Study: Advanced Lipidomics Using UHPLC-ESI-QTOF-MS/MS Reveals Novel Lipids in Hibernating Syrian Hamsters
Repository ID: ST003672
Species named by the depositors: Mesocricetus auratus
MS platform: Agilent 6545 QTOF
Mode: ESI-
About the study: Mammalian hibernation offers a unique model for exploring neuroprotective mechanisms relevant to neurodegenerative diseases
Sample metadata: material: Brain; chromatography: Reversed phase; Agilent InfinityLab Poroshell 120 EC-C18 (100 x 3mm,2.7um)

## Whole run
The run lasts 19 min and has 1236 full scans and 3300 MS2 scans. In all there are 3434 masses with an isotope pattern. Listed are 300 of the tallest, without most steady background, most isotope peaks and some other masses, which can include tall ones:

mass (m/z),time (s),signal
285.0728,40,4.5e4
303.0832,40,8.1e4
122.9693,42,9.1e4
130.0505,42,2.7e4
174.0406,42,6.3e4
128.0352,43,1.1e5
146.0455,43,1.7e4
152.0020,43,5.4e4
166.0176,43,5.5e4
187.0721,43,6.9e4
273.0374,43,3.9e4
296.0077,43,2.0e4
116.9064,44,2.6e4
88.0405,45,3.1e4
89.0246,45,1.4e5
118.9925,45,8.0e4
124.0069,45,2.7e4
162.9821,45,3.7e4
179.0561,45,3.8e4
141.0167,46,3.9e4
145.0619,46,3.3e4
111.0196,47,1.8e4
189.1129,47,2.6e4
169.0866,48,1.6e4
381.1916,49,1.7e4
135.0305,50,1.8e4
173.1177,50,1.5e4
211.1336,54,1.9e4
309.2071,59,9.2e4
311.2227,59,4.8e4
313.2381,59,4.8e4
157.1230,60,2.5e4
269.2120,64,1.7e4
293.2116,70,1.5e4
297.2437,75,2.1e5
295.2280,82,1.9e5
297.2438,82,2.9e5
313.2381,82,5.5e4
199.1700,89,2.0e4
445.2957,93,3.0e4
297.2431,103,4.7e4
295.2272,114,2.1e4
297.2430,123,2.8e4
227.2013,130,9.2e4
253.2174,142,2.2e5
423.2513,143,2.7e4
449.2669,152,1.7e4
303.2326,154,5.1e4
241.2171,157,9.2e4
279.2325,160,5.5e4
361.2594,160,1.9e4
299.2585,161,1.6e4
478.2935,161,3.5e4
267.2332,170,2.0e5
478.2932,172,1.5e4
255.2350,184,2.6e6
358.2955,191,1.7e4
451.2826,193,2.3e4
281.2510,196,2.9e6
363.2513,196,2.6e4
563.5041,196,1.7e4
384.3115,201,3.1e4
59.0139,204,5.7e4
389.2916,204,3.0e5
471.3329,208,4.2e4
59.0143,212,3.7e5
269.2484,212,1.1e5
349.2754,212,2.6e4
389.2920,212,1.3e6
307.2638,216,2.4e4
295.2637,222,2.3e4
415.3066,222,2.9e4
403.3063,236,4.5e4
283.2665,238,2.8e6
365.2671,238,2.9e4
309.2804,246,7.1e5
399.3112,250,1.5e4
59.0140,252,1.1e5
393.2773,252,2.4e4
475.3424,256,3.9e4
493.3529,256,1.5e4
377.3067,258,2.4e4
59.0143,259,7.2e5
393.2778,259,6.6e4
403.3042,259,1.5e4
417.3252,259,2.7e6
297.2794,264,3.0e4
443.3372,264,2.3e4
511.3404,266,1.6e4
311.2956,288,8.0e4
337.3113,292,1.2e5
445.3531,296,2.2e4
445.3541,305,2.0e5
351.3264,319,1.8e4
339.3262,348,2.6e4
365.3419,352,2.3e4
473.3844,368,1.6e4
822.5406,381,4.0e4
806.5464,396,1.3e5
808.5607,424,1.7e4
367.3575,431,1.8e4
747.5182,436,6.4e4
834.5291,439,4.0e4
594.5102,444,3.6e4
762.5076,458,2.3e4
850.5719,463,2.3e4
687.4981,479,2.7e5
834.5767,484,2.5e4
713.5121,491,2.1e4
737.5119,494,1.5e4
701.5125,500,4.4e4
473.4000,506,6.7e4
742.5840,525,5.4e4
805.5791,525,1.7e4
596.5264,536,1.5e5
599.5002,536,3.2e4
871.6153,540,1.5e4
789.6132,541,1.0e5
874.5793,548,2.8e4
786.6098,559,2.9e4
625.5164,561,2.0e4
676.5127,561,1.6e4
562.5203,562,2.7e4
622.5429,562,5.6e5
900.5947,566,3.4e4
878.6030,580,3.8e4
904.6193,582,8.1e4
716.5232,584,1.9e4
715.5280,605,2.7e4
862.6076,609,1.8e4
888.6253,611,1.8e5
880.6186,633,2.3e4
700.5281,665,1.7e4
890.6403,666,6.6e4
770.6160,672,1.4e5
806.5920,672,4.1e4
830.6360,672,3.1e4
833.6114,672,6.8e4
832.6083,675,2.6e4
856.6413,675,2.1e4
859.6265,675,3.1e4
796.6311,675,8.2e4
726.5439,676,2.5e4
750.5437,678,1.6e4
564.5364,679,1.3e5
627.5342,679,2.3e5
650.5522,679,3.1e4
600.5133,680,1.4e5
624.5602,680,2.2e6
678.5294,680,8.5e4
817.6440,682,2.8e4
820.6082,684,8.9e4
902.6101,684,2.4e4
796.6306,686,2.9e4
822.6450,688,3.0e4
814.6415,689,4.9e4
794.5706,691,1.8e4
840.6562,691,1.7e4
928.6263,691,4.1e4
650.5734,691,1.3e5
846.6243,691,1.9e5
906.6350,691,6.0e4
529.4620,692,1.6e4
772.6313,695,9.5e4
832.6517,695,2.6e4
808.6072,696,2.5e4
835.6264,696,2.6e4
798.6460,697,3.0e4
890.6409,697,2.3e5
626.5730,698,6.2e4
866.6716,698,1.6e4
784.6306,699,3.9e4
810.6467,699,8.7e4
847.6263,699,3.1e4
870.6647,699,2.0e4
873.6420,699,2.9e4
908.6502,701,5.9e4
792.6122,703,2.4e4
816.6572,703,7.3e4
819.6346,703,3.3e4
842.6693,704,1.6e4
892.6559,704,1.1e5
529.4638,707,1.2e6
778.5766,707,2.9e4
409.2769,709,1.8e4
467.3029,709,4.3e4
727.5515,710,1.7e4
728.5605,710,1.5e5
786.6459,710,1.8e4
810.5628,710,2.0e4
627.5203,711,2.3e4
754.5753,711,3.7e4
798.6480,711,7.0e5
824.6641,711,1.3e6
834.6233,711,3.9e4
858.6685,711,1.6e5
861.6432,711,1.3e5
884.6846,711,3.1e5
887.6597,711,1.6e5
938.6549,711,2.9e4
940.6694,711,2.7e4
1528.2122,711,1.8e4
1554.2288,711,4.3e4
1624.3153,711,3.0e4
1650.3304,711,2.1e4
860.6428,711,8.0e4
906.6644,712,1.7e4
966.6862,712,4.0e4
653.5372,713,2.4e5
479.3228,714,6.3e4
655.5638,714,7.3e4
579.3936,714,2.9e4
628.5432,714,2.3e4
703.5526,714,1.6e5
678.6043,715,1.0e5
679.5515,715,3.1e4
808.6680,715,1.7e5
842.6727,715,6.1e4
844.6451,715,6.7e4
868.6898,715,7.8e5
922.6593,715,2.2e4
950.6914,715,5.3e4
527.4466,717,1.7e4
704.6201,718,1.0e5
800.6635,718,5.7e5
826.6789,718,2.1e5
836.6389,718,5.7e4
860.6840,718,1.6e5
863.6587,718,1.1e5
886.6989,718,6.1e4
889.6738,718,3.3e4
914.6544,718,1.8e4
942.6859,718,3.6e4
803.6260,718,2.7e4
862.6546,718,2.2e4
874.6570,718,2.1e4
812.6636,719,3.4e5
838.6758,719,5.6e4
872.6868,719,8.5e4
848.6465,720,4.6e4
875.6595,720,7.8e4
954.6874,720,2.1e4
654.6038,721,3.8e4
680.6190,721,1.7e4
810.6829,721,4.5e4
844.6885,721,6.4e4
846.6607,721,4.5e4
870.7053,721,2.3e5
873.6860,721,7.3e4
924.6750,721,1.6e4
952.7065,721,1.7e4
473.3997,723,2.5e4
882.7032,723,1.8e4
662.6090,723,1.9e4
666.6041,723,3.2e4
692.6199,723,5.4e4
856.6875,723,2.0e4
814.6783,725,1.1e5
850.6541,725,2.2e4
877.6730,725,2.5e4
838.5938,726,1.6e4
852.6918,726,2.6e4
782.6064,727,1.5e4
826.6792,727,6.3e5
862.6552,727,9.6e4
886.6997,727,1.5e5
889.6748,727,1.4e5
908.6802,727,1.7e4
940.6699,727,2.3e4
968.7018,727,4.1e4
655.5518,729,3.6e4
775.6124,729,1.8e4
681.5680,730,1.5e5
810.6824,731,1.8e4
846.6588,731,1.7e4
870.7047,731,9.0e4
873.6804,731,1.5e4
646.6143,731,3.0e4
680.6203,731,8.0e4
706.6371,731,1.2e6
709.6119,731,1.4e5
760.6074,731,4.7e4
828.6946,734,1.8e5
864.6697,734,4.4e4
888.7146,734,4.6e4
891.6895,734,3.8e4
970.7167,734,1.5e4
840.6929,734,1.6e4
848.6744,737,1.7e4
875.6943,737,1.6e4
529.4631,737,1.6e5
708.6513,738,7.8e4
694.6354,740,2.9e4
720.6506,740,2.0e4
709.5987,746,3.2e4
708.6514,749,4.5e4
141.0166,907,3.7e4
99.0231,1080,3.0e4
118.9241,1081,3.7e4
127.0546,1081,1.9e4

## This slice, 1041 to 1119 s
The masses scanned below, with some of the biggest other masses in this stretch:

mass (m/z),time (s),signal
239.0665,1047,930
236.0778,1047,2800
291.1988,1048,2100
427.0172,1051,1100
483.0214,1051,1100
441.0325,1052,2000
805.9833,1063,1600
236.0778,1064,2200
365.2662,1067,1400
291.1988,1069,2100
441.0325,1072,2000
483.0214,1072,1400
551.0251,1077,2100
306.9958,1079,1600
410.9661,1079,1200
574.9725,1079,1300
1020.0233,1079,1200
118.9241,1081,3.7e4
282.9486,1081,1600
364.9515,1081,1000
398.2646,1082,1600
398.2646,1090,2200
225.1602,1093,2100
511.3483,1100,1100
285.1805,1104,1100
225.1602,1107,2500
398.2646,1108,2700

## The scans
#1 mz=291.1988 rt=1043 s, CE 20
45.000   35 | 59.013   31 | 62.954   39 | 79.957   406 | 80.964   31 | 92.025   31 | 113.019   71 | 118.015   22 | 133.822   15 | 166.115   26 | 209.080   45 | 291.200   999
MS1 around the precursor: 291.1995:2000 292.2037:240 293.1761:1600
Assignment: By mass alone: 59.013 C2H3O2-. Formula: undetermined. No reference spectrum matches.

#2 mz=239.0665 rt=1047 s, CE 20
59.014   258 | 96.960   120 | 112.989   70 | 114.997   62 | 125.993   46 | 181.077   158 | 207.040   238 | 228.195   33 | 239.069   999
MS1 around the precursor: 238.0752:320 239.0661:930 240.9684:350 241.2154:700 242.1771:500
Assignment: Neutral losses: CH4O to 207.040. By mass alone: 59.014 C2H3O2-. Formula: undetermined. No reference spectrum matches.

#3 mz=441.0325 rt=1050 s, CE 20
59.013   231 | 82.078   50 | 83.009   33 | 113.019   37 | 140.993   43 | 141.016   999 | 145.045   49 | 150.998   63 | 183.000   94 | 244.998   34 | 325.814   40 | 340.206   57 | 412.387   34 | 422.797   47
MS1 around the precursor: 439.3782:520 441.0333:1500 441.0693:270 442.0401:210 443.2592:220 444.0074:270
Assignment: Probably not a sample metabolite as such: magnesium adduct ion, MgC16H16NO10Cl-. Confidence 0.52.

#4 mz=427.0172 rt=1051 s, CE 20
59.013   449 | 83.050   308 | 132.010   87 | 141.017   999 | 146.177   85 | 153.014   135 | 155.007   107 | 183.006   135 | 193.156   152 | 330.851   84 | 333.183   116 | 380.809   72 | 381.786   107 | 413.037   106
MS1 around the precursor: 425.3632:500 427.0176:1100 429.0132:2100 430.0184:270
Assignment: By mass alone: 83.050 C5H7O-, 59.013 C2H3O2-. Formula: undetermined. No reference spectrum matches.

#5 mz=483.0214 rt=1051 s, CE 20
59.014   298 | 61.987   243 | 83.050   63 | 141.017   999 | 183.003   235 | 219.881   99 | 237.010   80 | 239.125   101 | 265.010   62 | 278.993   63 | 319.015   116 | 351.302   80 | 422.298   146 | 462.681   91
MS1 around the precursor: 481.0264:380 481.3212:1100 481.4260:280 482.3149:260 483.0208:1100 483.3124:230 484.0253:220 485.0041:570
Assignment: By mass alone: 83.050 C5H7O-, 59.014 C2H3O2-. Formula: undetermined. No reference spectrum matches.

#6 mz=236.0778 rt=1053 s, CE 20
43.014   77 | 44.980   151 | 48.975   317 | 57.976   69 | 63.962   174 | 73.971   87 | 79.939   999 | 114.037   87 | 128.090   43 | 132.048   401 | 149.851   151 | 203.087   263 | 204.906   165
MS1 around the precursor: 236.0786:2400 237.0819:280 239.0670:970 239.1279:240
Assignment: Ranked ion formulas (unconfirmed): C9H18NO2S2- 0.39. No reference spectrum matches.

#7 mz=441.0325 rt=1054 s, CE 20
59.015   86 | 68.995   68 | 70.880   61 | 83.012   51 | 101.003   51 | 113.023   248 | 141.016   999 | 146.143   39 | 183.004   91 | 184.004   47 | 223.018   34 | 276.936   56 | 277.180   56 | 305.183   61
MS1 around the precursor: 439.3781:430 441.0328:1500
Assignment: Probably not a sample metabolite as such: magnesium adduct ion, MgC16H16NO10Cl-. Confidence 0.52.

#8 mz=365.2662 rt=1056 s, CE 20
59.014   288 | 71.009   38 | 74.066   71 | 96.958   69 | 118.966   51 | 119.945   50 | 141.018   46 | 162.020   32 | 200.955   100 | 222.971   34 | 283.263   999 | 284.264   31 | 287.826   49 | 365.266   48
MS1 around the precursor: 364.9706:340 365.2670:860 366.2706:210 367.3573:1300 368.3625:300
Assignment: By mass alone: 59.014 C2H3O2-. Formula: undetermined. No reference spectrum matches.

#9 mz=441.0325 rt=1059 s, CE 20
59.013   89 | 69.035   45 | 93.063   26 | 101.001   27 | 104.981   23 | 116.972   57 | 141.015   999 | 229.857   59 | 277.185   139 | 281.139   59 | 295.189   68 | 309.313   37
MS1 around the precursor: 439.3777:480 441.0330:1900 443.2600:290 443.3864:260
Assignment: Probably not a sample metabolite as such: magnesium adduct ion, MgC16H16NO10Cl-. Confidence 0.52.

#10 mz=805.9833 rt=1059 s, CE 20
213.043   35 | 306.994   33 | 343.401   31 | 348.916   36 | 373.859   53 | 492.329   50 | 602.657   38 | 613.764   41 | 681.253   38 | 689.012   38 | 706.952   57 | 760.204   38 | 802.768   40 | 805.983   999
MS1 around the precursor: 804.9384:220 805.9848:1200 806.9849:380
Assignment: Formula: undetermined. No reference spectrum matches.

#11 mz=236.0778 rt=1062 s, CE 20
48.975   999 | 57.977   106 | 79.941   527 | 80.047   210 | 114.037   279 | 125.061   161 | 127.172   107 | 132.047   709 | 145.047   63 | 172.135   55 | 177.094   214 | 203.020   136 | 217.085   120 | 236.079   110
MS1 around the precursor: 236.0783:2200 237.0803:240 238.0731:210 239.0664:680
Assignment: Formula: undetermined. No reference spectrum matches.

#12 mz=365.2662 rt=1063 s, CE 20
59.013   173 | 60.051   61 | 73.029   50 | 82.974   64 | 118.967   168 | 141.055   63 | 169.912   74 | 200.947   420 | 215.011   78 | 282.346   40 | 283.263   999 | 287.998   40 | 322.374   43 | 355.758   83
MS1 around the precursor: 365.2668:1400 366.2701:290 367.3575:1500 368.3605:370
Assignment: By mass alone: 141.055 C7H9O3-, 73.029 C3H5O2-, 59.013 C2H3O2-. Formula: undetermined. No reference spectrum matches.

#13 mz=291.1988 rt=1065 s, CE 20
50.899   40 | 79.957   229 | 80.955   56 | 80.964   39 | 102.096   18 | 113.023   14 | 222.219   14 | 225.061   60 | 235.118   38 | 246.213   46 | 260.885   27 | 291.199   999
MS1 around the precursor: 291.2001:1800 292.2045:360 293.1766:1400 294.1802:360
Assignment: Tentative composition C15H31O3S-. This spectrum alone may not be enough to confirm it.

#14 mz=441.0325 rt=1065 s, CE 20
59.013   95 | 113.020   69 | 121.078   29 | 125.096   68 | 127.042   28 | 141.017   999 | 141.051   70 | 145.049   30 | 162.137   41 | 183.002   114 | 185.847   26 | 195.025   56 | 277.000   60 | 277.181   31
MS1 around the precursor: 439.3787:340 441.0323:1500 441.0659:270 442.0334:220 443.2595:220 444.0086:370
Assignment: Probably not a sample metabolite as such: magnesium adduct ion, MgC16H16NO10Cl-. Confidence 0.52.

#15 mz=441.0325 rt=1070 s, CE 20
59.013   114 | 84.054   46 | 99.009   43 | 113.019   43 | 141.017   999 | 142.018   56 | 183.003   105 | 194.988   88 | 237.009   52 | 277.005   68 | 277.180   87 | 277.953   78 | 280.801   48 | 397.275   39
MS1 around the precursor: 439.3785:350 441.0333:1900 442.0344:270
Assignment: Probably not a sample metabolite as such: magnesium adduct ion, MgC16H16NO10Cl-. Confidence 0.52.

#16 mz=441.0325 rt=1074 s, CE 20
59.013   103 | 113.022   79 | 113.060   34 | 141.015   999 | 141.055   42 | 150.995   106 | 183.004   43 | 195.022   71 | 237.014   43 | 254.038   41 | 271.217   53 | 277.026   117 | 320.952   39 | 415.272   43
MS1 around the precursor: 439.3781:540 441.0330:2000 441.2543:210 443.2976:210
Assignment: Probably not a sample metabolite as such: magnesium adduct ion, MgC16H16NO10Cl-. Confidence 0.52.

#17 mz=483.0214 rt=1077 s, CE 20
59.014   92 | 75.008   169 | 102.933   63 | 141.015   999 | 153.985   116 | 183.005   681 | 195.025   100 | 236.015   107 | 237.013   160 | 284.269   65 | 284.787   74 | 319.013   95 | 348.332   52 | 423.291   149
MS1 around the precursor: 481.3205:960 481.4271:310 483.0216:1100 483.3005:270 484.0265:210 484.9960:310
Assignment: By mass alone: 75.008 C2H3O3-, 59.014 C2H3O2-. Formula: undetermined. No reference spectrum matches.

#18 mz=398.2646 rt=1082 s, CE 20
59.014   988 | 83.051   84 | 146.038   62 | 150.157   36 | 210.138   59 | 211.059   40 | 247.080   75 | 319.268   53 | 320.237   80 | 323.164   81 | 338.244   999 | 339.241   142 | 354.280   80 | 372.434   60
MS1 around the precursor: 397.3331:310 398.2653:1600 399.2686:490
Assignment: Tentative composition C20H36N3O5-. Confidence 0.89.
Peak assignments: 59.014 C2H3O2- | 83.051 C5H7O- | 338.244 C18H32N3O3- | 339.241 C19H33NO4-•

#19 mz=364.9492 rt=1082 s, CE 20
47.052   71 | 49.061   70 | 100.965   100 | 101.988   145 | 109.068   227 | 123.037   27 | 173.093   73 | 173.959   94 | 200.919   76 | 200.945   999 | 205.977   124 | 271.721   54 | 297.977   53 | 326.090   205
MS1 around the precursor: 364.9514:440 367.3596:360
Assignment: Likely inorganic or metal-containing ion. Confidence 0.65.

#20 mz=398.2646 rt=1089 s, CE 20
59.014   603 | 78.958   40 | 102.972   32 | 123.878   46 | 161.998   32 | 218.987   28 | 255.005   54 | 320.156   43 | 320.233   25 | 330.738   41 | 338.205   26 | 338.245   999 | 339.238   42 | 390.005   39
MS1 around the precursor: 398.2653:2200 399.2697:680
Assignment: By mass alone: 59.014 C2H3O2-. Ranked ion formulas (unconfirmed): C20H36N3O5- 0.25. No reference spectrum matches.

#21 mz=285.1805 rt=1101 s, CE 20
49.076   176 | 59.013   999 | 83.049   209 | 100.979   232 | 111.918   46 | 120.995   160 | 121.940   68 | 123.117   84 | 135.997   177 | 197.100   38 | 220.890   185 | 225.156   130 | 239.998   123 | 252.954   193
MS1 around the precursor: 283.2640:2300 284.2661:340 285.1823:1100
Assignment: By mass alone: 123.117 C9H15-, 59.013 C2H3O2-. Ranked ion formulas (unconfirmed): C14H25N2O4- 0.12. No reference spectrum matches.

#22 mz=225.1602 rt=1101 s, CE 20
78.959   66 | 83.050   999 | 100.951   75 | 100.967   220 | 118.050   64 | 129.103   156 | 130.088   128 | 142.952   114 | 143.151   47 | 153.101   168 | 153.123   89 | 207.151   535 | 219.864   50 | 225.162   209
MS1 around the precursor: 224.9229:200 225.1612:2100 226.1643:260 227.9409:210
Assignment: Tentative composition C12H21N2O2-. This scan alone may not settle the call. Confidence 0.86.
Ranked candidates for C12H22N2O2 [M-H]-: 1,8-diazacyclotetradeca-7,14-diene-7,14-diol, OC1=NCCCCCC(O)=NCCCCC1, p=0.21 | none of these, p=0.79
Peak assignments: 83.050 C5H7O- | 129.103 C6H13N2O- | 207.151 C12H19N2O- | 225.162 precursor

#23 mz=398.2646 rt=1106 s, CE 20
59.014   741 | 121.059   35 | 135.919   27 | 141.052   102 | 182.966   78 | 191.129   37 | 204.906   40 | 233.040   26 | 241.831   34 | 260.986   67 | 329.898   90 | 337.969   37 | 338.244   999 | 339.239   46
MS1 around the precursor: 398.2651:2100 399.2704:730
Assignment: Tentative composition C20H36N3O5-. This scan alone may not settle the call. Confidence 0.88.
Peak assignments: 59.014 C2H3O2- | 141.052 C2H9N2O5- | 338.244 C18H32N3O3-

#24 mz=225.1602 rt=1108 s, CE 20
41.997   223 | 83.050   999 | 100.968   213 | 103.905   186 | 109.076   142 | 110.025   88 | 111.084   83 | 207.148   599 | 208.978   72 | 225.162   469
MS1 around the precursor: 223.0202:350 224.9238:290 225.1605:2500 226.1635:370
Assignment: Tentative composition C12H21N2O2-.

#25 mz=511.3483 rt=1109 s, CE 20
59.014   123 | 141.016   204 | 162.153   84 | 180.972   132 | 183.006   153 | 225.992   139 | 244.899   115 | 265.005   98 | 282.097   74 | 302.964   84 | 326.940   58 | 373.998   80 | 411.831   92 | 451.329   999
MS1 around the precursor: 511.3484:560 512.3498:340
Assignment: Neutral losses: C2H4O2 to 451.329. By mass alone: 59.014 C2H3O2-. Formula: undetermined. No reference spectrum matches.

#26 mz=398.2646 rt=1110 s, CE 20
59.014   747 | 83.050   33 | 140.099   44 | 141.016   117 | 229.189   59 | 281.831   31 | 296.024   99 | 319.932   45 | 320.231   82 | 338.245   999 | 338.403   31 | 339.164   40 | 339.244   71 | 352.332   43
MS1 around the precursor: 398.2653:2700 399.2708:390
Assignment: Tentative composition C20H36N3O5-. This scan alone may not settle the call. Confidence 0.88.
Peak assignments: 59.014 C2H3O2- | 338.245 C18H32N3O3-

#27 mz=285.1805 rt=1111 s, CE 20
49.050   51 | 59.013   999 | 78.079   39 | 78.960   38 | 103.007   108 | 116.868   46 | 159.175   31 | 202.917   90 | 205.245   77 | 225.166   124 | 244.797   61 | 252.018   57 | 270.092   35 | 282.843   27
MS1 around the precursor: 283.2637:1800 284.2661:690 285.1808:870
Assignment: By mass alone: 59.013 C2H3O2-. Ranked ion formulas (unconfirmed): C14H25N2O4- 0.11. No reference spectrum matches.

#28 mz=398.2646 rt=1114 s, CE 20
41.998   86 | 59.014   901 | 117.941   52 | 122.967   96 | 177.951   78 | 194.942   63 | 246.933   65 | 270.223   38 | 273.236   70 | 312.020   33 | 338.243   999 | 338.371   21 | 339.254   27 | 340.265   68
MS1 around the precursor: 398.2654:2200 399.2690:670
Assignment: Tentative composition C20H36N3O5-. Confidence 0.89.
Peak assignments: 41.998 CNO- | 59.014 C2H3O2- | 338.243 C18H32N3O3-

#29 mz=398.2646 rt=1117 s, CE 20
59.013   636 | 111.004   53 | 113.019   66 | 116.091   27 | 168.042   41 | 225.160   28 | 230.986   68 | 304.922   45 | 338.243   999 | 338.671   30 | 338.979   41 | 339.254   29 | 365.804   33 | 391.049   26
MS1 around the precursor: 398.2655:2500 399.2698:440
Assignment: Tentative composition C20H36N3O5-. This scan alone may not settle the call. Confidence 0.88.
Peak assignments: 59.013 C2H3O2- | 338.243 C18H32N3O3-

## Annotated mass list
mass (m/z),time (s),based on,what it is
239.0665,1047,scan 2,unknown
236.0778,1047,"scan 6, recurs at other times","unknown (perhaps background, or a peak's tail)"
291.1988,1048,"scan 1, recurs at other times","unknown (perhaps background, or a peak's tail)"
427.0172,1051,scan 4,unknown
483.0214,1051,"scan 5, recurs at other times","unknown (perhaps background, or a peak's tail)"
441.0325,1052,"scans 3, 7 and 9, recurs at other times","probably a magnesium adduct ion (perhaps background, or a peak's tail)"
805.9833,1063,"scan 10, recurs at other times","unknown (perhaps background, or a peak's tail)"
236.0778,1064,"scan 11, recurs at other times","unknown (perhaps background, or a peak's tail)"
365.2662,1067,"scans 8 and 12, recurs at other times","unknown (perhaps background, or a peak's tail)"
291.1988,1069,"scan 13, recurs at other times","tentatively C15H31O3S- (perhaps background, or a peak's tail)"
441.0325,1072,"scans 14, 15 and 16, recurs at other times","probably a magnesium adduct ion (perhaps background, or a peak's tail)"
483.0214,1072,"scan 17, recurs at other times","unknown (perhaps background, or a peak's tail)"
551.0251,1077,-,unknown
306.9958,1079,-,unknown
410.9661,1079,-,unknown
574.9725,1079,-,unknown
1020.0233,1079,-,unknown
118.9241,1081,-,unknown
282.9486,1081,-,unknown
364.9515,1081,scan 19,probably an inorganic or metal-containing ion
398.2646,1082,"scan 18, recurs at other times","tentatively C20H36N3O5- (perhaps background, or a peak's tail)"
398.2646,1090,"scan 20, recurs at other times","unknown (perhaps background, or a peak's tail)"
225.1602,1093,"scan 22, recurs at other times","tentatively C12H21N2O2- (perhaps background, or a peak's tail)"
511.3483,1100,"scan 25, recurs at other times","unknown (perhaps background, or a peak's tail)"
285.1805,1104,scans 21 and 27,unknown
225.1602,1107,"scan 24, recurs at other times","tentatively C12H21N2O2- (perhaps background, or a peak's tail)"
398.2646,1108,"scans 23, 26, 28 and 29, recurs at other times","tentatively C20H36N3O5- (perhaps background, or a peak's tail)"